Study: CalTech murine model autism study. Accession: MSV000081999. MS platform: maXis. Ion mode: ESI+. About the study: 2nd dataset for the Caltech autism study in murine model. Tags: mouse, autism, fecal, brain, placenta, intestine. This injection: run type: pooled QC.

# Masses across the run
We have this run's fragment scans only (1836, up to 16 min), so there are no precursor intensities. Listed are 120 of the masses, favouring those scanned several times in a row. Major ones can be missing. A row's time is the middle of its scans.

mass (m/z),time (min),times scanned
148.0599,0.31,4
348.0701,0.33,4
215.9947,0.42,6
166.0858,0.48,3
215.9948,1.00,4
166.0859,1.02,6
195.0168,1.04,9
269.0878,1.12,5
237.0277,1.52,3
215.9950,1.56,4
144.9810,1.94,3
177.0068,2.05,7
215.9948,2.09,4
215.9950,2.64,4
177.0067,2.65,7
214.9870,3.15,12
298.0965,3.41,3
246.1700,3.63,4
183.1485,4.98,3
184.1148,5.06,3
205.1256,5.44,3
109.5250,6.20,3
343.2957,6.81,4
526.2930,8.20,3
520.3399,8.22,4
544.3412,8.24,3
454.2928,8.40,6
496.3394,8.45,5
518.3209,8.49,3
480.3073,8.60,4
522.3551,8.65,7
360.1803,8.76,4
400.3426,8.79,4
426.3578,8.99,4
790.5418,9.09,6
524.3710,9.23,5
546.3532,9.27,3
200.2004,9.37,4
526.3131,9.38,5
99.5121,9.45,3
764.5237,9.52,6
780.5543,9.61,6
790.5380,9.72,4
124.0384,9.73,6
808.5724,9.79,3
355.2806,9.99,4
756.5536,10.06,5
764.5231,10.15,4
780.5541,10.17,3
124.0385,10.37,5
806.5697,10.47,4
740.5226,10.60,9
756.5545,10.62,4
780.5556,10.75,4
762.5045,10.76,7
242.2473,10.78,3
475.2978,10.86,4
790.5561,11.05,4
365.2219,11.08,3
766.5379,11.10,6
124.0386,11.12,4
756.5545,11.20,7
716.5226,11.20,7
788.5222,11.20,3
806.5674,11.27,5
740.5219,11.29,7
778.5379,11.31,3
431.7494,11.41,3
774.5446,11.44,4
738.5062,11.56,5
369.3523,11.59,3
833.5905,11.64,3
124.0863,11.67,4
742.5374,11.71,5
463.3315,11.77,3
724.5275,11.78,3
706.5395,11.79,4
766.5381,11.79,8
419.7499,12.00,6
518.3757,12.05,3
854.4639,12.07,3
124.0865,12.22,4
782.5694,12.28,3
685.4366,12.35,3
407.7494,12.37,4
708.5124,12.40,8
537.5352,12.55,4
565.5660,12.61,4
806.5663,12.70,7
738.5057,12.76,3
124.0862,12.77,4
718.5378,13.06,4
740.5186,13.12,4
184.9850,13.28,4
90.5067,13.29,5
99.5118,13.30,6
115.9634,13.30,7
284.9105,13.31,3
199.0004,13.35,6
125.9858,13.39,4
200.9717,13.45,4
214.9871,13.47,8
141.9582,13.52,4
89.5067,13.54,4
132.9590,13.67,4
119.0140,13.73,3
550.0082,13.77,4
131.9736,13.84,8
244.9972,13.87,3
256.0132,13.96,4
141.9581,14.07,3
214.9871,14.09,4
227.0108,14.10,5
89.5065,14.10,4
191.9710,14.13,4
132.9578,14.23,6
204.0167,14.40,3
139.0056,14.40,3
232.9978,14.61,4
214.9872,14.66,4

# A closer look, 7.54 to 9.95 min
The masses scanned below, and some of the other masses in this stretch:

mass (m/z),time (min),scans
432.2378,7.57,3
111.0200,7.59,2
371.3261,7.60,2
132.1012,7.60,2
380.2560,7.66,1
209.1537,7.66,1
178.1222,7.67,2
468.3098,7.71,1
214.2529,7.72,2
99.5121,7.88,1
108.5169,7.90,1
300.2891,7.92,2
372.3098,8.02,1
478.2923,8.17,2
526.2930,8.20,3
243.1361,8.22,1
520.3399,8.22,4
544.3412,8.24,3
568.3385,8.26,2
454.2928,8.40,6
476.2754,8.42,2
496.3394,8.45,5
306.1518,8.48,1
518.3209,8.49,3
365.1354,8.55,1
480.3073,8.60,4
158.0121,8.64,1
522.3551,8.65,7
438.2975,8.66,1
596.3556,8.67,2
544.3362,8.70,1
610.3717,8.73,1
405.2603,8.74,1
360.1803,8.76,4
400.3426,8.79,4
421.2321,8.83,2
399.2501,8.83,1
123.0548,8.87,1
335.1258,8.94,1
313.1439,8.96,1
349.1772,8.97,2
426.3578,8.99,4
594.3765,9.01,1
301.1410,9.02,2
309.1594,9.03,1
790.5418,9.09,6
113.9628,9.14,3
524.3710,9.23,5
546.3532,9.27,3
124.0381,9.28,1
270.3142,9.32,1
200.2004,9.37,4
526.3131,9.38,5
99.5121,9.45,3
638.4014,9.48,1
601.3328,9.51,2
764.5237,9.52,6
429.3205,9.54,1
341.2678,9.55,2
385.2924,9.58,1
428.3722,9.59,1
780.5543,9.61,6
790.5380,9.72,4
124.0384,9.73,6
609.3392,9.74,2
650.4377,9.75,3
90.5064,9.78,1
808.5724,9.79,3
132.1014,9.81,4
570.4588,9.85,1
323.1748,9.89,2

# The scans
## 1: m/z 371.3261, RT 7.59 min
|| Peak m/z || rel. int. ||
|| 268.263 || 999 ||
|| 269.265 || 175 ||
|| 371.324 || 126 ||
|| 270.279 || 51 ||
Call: Ion formula probably C21H43N2O3+. (p = 0.82).
Annotated peaks: m/z 371.324 C21H43N2O3+ precursor; m/z 270.279 C17H36NO+; m/z 268.263 C17H34NO+

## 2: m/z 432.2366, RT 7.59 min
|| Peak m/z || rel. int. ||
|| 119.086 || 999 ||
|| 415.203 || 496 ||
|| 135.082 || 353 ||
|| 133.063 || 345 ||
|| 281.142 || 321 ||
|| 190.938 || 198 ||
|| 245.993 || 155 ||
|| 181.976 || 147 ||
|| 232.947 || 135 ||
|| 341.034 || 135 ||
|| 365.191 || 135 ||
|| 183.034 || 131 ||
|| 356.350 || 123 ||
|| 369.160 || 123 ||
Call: Ion formula probably C24H34NO6+. Much of the strong signal is not assigned to this ion.

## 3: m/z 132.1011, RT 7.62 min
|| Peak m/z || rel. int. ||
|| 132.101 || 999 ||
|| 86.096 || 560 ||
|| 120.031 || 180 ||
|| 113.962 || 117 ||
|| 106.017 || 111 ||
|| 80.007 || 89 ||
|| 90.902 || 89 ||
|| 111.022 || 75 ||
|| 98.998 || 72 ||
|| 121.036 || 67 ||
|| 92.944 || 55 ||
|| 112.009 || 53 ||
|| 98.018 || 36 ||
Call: C6H14NO2+; most likely C6H13NO2 as [M+H]+. No structure assigned.

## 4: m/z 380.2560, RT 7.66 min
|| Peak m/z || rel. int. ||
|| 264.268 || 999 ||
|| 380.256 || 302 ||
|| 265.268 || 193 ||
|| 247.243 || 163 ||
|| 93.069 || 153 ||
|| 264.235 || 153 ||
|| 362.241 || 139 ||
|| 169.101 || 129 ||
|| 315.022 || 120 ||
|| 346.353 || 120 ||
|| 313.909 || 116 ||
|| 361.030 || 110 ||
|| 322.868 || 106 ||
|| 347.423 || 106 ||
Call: The ion is C18H39NO5P+.

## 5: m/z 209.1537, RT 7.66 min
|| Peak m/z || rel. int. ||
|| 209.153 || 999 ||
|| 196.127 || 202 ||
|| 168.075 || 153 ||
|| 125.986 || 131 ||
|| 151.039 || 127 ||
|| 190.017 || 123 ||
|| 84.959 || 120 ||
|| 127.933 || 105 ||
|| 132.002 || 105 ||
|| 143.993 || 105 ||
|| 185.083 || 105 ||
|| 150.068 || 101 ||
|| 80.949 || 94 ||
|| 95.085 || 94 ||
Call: Ion formula probably C13H21O2+. This spectrum alone may not be enough to confirm it. Much of the strong signal is not assigned to this ion.

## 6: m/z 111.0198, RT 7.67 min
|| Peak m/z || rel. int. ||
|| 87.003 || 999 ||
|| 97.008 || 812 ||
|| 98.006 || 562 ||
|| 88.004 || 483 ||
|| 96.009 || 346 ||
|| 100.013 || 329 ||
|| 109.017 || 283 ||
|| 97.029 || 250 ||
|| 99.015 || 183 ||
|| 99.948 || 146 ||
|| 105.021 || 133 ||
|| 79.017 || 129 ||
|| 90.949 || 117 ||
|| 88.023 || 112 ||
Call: No annotation.

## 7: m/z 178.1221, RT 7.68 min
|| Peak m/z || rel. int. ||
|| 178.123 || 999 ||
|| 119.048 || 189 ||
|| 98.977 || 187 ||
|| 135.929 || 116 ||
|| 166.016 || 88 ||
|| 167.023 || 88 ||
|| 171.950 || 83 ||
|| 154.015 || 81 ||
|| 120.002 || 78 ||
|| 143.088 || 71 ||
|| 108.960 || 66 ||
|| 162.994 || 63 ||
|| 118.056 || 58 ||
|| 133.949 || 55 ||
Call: Ion formula probably C11H16NO+.

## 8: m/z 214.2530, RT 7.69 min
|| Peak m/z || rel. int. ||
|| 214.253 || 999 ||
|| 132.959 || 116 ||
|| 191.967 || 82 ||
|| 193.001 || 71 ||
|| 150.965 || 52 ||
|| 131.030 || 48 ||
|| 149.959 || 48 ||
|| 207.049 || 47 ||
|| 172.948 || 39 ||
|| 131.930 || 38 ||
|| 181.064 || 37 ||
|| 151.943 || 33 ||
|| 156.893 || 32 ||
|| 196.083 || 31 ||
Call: Ion formula probably C14H32N+.

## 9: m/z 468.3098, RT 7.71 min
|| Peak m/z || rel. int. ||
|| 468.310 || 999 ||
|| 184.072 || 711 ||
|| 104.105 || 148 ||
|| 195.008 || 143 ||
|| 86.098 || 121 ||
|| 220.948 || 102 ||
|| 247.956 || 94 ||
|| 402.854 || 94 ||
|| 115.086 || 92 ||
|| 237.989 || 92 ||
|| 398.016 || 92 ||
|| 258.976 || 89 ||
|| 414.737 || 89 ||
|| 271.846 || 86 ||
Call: Ion formula probably C22H47NO7P+.

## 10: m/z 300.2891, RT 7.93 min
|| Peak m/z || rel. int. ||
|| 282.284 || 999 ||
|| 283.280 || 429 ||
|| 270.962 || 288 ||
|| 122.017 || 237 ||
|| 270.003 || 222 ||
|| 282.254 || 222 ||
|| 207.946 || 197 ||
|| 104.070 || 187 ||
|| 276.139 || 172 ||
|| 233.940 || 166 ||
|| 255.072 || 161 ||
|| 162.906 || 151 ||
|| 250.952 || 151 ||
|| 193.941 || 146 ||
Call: The ion is C18H38NO2+. Much of the strong signal is not assigned to this ion.

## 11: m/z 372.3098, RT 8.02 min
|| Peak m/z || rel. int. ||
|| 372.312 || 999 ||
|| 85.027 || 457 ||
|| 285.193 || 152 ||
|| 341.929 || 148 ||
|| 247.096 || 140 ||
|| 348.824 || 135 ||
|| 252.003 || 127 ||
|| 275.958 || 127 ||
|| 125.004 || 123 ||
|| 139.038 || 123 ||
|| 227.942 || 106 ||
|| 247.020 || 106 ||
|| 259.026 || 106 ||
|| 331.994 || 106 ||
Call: Ion formula probably C21H42NO4+. Much of the strong signal is not assigned to this ion.

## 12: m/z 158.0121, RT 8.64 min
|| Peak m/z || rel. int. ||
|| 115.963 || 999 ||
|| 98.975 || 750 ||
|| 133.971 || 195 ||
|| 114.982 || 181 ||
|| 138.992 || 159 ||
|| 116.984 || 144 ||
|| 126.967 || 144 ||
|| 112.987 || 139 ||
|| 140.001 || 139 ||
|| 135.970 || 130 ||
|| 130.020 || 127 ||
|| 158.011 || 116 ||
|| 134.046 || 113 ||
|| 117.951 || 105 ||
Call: Mass differences fit H2O to 140.001.

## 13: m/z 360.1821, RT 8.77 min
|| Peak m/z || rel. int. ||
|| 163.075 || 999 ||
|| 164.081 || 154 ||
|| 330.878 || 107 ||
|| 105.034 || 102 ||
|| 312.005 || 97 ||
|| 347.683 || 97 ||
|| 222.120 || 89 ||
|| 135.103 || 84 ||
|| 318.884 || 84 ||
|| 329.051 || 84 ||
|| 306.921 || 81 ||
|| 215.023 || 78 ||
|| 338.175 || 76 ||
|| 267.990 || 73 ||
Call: The ion is C20H26NO5+. A better scan would help confirm this. (p = 0.96).
Annotated peaks: m/z 163.075 C10H11O2+; m/z 105.034 C7H5O+

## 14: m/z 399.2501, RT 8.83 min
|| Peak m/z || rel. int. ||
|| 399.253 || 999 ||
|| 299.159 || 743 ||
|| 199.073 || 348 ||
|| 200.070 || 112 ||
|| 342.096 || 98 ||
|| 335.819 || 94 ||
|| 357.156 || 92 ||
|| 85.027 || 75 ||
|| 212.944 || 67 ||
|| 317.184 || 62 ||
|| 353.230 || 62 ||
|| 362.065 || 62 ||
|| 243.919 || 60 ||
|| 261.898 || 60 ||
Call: Tentatively Tri(butoxyethyl)phosphate, CCCCOCCOP(=O)(OCCOCCCC)OCCOCCCC or a related isomer (C18H39O7P, [M+H]+). (p = 0.58). Class: Organic phosphoric acids and derivatives.
Annotated peaks: m/z 399.253 C18H40O7P+ precursor; m/z 299.159 C12H28O6P+; m/z 199.073 C6H16O5P+

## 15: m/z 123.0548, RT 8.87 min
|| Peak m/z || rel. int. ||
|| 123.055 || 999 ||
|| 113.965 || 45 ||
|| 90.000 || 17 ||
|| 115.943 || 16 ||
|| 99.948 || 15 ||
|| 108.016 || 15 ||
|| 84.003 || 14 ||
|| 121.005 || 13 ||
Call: Ion formula probably C6H7N2O+.

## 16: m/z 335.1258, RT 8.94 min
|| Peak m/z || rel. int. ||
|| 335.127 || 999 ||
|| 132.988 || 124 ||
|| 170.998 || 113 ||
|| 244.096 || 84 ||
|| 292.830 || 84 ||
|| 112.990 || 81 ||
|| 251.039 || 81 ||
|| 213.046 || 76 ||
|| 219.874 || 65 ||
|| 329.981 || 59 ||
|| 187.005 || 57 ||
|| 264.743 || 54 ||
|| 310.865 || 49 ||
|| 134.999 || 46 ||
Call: The ion is C19H20NaO4+. Another ion of the same compound would help confirm this.

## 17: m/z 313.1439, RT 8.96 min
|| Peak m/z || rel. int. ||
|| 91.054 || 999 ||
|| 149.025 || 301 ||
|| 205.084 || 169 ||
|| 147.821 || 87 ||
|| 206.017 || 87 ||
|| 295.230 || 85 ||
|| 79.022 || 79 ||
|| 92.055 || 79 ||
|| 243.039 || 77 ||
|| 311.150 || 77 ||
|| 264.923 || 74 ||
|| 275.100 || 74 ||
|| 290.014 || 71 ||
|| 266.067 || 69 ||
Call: Tentatively Benzyl butyl phthalate, CCCCOC(=O)c1ccccc1C(=O)OCc1ccccc1 or a related isomer (C19H20O4, [M+H]+). (p = 0.60).
Annotated peaks: m/z 205.084 C12H13O3+; m/z 91.054 C7H7+

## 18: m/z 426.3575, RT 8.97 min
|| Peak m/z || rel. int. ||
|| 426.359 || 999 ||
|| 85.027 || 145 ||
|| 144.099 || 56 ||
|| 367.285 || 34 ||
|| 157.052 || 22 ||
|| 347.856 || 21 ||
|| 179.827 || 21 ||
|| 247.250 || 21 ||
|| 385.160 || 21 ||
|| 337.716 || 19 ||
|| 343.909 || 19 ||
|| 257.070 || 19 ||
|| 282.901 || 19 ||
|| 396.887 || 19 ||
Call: The ion is C25H48NO4+.

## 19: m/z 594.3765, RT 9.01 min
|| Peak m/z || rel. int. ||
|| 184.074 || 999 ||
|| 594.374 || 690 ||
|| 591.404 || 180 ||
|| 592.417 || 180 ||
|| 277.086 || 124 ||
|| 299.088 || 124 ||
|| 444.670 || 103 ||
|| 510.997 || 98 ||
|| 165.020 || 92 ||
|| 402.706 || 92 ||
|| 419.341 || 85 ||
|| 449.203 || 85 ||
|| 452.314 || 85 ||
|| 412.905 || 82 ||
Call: Tentatively the lipid PC 21:1;O (C29H56NO9P, [M+H]+). (p = 0.58).
Annotated peaks: m/z 594.374 C29H57NO9P+ precursor; m/z 452.314 C22H47NO6P+

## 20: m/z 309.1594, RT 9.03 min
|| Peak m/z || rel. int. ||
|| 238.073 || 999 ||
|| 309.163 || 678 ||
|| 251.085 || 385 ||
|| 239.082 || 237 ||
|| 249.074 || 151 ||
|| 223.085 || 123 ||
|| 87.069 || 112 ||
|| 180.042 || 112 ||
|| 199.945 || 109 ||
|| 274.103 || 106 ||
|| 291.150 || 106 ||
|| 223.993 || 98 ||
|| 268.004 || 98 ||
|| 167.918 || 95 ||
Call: Mass differences fit H2O to 291.150. Tentative formulas, best first: C17H26O3P+, score 0.08.

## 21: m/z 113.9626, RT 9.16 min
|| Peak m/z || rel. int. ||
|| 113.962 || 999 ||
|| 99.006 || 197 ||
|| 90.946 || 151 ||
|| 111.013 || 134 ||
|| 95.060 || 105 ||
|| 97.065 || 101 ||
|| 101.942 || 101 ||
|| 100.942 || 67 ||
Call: Probably not a sample metabolite as such: iron adduct ion, FeC2H4NO+. A better scan would help confirm this. (p = 0.92)

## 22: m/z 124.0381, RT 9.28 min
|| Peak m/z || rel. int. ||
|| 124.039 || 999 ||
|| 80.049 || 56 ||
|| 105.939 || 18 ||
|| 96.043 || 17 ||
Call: C6H6NO2+; most likely C6H5NO2 as [M+H]+. No structure assigned. A better scan would help confirm this. (p = 0.80).
Ranked candidates for C6H5NO2 [M+H]+: nicotinic acid, O=C(O)c1cccnc1, p=0.46; Isonicotinic acid, O=C(O)c1ccncc1, p=0.11; Picolinic acid, O=C(O)c1ccccn1, p=0.08; something else, p=0.35
Annotated peaks: m/z 124.039 C6H6NO2+ precursor; m/z 80.049 C5H6N+ loss of CO2

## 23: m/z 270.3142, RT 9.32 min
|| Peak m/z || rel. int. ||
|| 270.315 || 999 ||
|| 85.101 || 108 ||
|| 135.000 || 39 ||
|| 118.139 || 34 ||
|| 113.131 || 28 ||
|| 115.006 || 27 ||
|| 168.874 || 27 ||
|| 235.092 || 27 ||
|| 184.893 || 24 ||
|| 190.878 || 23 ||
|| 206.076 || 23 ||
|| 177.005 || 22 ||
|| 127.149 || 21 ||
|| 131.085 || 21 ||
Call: The ion is C18H40N+.

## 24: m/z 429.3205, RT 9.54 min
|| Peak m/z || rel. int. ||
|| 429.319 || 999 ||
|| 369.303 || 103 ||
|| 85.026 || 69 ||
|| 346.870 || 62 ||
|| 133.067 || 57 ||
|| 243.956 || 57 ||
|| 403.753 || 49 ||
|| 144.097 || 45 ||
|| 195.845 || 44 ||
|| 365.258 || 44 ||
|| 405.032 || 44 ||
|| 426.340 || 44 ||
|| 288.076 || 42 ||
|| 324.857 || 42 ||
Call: Ion formula probably C24H45O6+.

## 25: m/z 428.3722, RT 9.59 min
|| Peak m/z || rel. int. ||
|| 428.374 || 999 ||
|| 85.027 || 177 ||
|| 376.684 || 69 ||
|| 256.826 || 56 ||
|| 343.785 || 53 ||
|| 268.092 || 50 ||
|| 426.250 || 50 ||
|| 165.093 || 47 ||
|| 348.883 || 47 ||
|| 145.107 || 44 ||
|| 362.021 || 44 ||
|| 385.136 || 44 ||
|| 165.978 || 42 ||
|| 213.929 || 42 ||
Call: Ion formula probably C25H50NO4+.

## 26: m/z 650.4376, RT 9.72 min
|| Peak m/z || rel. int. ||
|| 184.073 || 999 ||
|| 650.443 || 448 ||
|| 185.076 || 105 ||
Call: Likely the lipid PC 25:1;O (C33H64NO9P, [M+H]+). (p = 0.75).
Annotated peaks: m/z 650.443 C33H65NO9P+ precursor; m/z 184.073 C5H15NO4P+

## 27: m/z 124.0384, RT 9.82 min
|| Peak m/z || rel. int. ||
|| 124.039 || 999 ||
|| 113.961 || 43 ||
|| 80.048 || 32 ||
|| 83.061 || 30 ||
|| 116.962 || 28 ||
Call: The ion is C6H6NO2+. A better scan would help confirm this.

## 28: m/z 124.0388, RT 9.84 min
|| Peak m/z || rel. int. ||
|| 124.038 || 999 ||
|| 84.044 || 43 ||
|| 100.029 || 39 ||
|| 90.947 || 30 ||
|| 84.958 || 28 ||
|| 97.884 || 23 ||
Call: C6H6NO2+; most likely C6H5NO2 as [M+H]+. No structure assigned.

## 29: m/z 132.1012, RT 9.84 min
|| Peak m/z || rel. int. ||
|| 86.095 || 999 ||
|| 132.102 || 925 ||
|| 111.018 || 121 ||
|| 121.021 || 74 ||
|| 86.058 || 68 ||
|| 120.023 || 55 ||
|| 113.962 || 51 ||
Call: C6H14NO2+; most likely C6H13NO2 as [M+H]+. No structure assigned. A better scan would help confirm this. (p = 0.91).
Ranked candidates for C6H13NO2 [M+H]+: Leucine, CC(C)CC(N)C(=O)O, p=0.16; Isoleucine, CCC(C)C(N)C(=O)O, p=0.03; something else, p=0.81
Annotated peaks: m/z 132.102 C6H14NO2+ precursor; m/z 86.095 C5H12N+ loss of CH2O2

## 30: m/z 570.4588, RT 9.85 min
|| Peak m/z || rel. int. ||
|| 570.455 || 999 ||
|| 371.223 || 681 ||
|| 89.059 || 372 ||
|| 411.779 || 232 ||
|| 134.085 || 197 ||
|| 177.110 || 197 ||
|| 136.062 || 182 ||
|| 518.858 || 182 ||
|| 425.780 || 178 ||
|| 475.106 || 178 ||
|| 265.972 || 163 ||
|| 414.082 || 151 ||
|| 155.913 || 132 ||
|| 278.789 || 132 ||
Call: Not annotated.

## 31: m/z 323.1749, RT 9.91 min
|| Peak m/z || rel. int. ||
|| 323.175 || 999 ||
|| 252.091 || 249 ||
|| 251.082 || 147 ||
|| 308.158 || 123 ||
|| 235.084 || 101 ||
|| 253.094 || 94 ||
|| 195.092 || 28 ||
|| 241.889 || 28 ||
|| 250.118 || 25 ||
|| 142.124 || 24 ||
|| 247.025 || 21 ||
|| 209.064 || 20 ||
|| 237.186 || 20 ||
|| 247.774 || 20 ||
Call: C20H23N2O2+; most likely C20H22N2O2 as [M+H]+. No structure assigned. (p = 0.83).
Ranked candidates for C20H22N2O2 [M+H]+: 1-(methylamino)-4-(pentylamino)anthracene-9,10-dione, CCCCCNc1ccc(NC)c2c1C(=O)c1ccccc1C2=O, p=0.38; something else, p=0.62
Annotated peaks: m/z 323.175 C20H23N2O2+ precursor; m/z 251.082 C15H11N2O2+ loss of C5H12; m/z 235.084 C15H11N2O+ loss of C5H12O; m/z 195.092 C13H11N2+

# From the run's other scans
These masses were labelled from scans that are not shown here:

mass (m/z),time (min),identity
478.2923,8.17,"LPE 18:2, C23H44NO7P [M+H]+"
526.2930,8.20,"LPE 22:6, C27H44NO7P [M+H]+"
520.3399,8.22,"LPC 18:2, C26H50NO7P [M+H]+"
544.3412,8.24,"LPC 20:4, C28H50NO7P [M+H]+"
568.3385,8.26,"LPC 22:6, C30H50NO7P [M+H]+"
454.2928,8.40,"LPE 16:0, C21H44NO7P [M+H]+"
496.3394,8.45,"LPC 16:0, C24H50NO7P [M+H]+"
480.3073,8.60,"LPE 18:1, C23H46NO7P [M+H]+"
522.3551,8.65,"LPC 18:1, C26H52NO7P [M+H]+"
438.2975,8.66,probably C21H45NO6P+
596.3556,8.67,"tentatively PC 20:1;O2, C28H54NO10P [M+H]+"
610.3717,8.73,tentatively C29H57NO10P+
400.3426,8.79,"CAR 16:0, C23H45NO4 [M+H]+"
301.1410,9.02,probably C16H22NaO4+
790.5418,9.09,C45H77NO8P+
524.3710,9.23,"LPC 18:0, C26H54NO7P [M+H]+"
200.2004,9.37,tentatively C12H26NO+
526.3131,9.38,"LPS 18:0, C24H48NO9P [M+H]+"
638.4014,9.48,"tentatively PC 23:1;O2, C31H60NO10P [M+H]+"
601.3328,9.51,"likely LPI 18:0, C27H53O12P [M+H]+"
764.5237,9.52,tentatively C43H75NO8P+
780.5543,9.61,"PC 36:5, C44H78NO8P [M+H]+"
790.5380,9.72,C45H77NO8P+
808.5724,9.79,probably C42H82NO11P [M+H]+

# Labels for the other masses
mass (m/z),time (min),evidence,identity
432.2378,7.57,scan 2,tentatively C24H34NO6+ (the spectrum may be mixed)
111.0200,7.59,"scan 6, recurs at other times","no label (perhaps background, or a peak's tail)"
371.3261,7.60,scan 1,tentatively C21H43N2O3+
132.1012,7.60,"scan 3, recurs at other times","probably C6H13NO2 [M+H]+ (perhaps background, or a peak's tail)"
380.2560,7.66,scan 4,probably C18H39NO5P+
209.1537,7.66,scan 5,tentatively C13H21O2+ (the spectrum may be mixed)
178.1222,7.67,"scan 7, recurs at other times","tentatively C11H16NO+ (perhaps background, or a peak's tail)"
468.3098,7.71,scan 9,tentatively C22H47NO7P+
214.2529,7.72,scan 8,tentatively C14H32N+
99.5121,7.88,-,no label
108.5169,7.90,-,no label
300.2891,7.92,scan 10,probably C18H38NO2+ (the spectrum may be mixed)
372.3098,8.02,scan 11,tentatively C21H42NO4+ (the spectrum may be mixed)
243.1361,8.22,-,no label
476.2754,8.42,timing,probably [M+Na]+ of the molecule that gives 454.2928 (LPE 16:0)
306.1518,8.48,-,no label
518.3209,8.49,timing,probably [M+Na]+ of the molecule that gives 496.3394 (LPC 16:0)
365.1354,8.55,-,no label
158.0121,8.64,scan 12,no label
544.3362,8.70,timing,probably [M+Na]+ of the molecule that gives 522.3551 (LPC 18:1)
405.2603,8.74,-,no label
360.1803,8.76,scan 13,probably C20H26NO5+
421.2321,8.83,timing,"probably [M+Na]+ of the molecule that gives 399.2501 (tentatively Tri(butoxyethyl)phosphate or an isomer), usually a lab contaminant"
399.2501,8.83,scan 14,"tentatively Tri(butoxyethyl)phosphate or an isomer, C18H39O7P [M+H]+, usually a lab contaminant"
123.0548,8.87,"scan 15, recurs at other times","tentatively C6H7N2O+ (perhaps background, or a peak's tail)"
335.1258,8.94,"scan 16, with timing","probably [M+Na]+ of the molecule that gives 313.1439 (tentatively Benzyl butyl phthalate or an isomer), usually a lab contaminant"
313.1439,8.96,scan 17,"tentatively Benzyl butyl phthalate or an isomer, C19H20O4 [M+H]+, usually a lab contaminant"
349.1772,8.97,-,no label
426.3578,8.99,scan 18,probably C25H48NO4+
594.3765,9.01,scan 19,"tentatively PC 21:1;O, C29H56NO9P [M+H]+"
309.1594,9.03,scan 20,no label
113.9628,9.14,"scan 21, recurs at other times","probably an iron adduct ion (perhaps background, or a peak's tail)"
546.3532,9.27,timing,probably [M+Na]+ of the molecule that gives 524.3710 (LPC 18:0)
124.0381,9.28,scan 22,probably C6H5NO2 [M+H]+
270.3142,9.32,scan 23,probably C18H40N+
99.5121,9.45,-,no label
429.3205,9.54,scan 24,tentatively C24H45O6+
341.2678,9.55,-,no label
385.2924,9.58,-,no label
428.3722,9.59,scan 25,tentatively C25H50NO4+
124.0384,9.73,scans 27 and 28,probably C6H5NO2 [M+H]+
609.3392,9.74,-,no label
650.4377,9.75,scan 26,"likely PC 25:1;O, C33H64NO9P [M+H]+"
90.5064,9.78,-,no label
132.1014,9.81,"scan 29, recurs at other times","probably C6H13NO2 [M+H]+ (perhaps background, or a peak's tail)"
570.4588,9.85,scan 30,no label
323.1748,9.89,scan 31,probably C20H22N2O2 [M+H]+

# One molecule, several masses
- At 8.40 min, 2 masses probably come from one molecule, LPE 16:0 (C21H44NO7P): 454.2928 [M+H]+ and 476.2754 [M+Na]+.
- At 8.45 min, 2 masses probably come from one molecule, LPC 16:0 (C24H50NO7P): 496.3394 [M+H]+ and 518.3209 [M+Na]+.
- At 8.65 min, 2 masses probably come from one molecule, LPC 18:1 (C26H52NO7P): 522.3551 [M+H]+ and 544.3362 [M+Na]+.
- At 8.83 min, 2 masses probably come from one molecule, tentatively Tri(butoxyethyl)phosphate or an isomer (C18H39O7P), usually a lab contaminant: 399.2501 [M+H]+ and 421.2321 [M+Na]+.
- At 8.96 min, 2 masses probably come from one molecule, tentatively Benzyl butyl phthalate or an isomer (C19H20O4), usually a lab contaminant: 313.1439 [M+H]+ and 335.1258 [M+Na]+.
- At 9.23 min, 2 masses probably come from one molecule, LPC 18:0 (C26H54NO7P): 524.3710 [M+H]+ and 546.3532 [M+Na]+.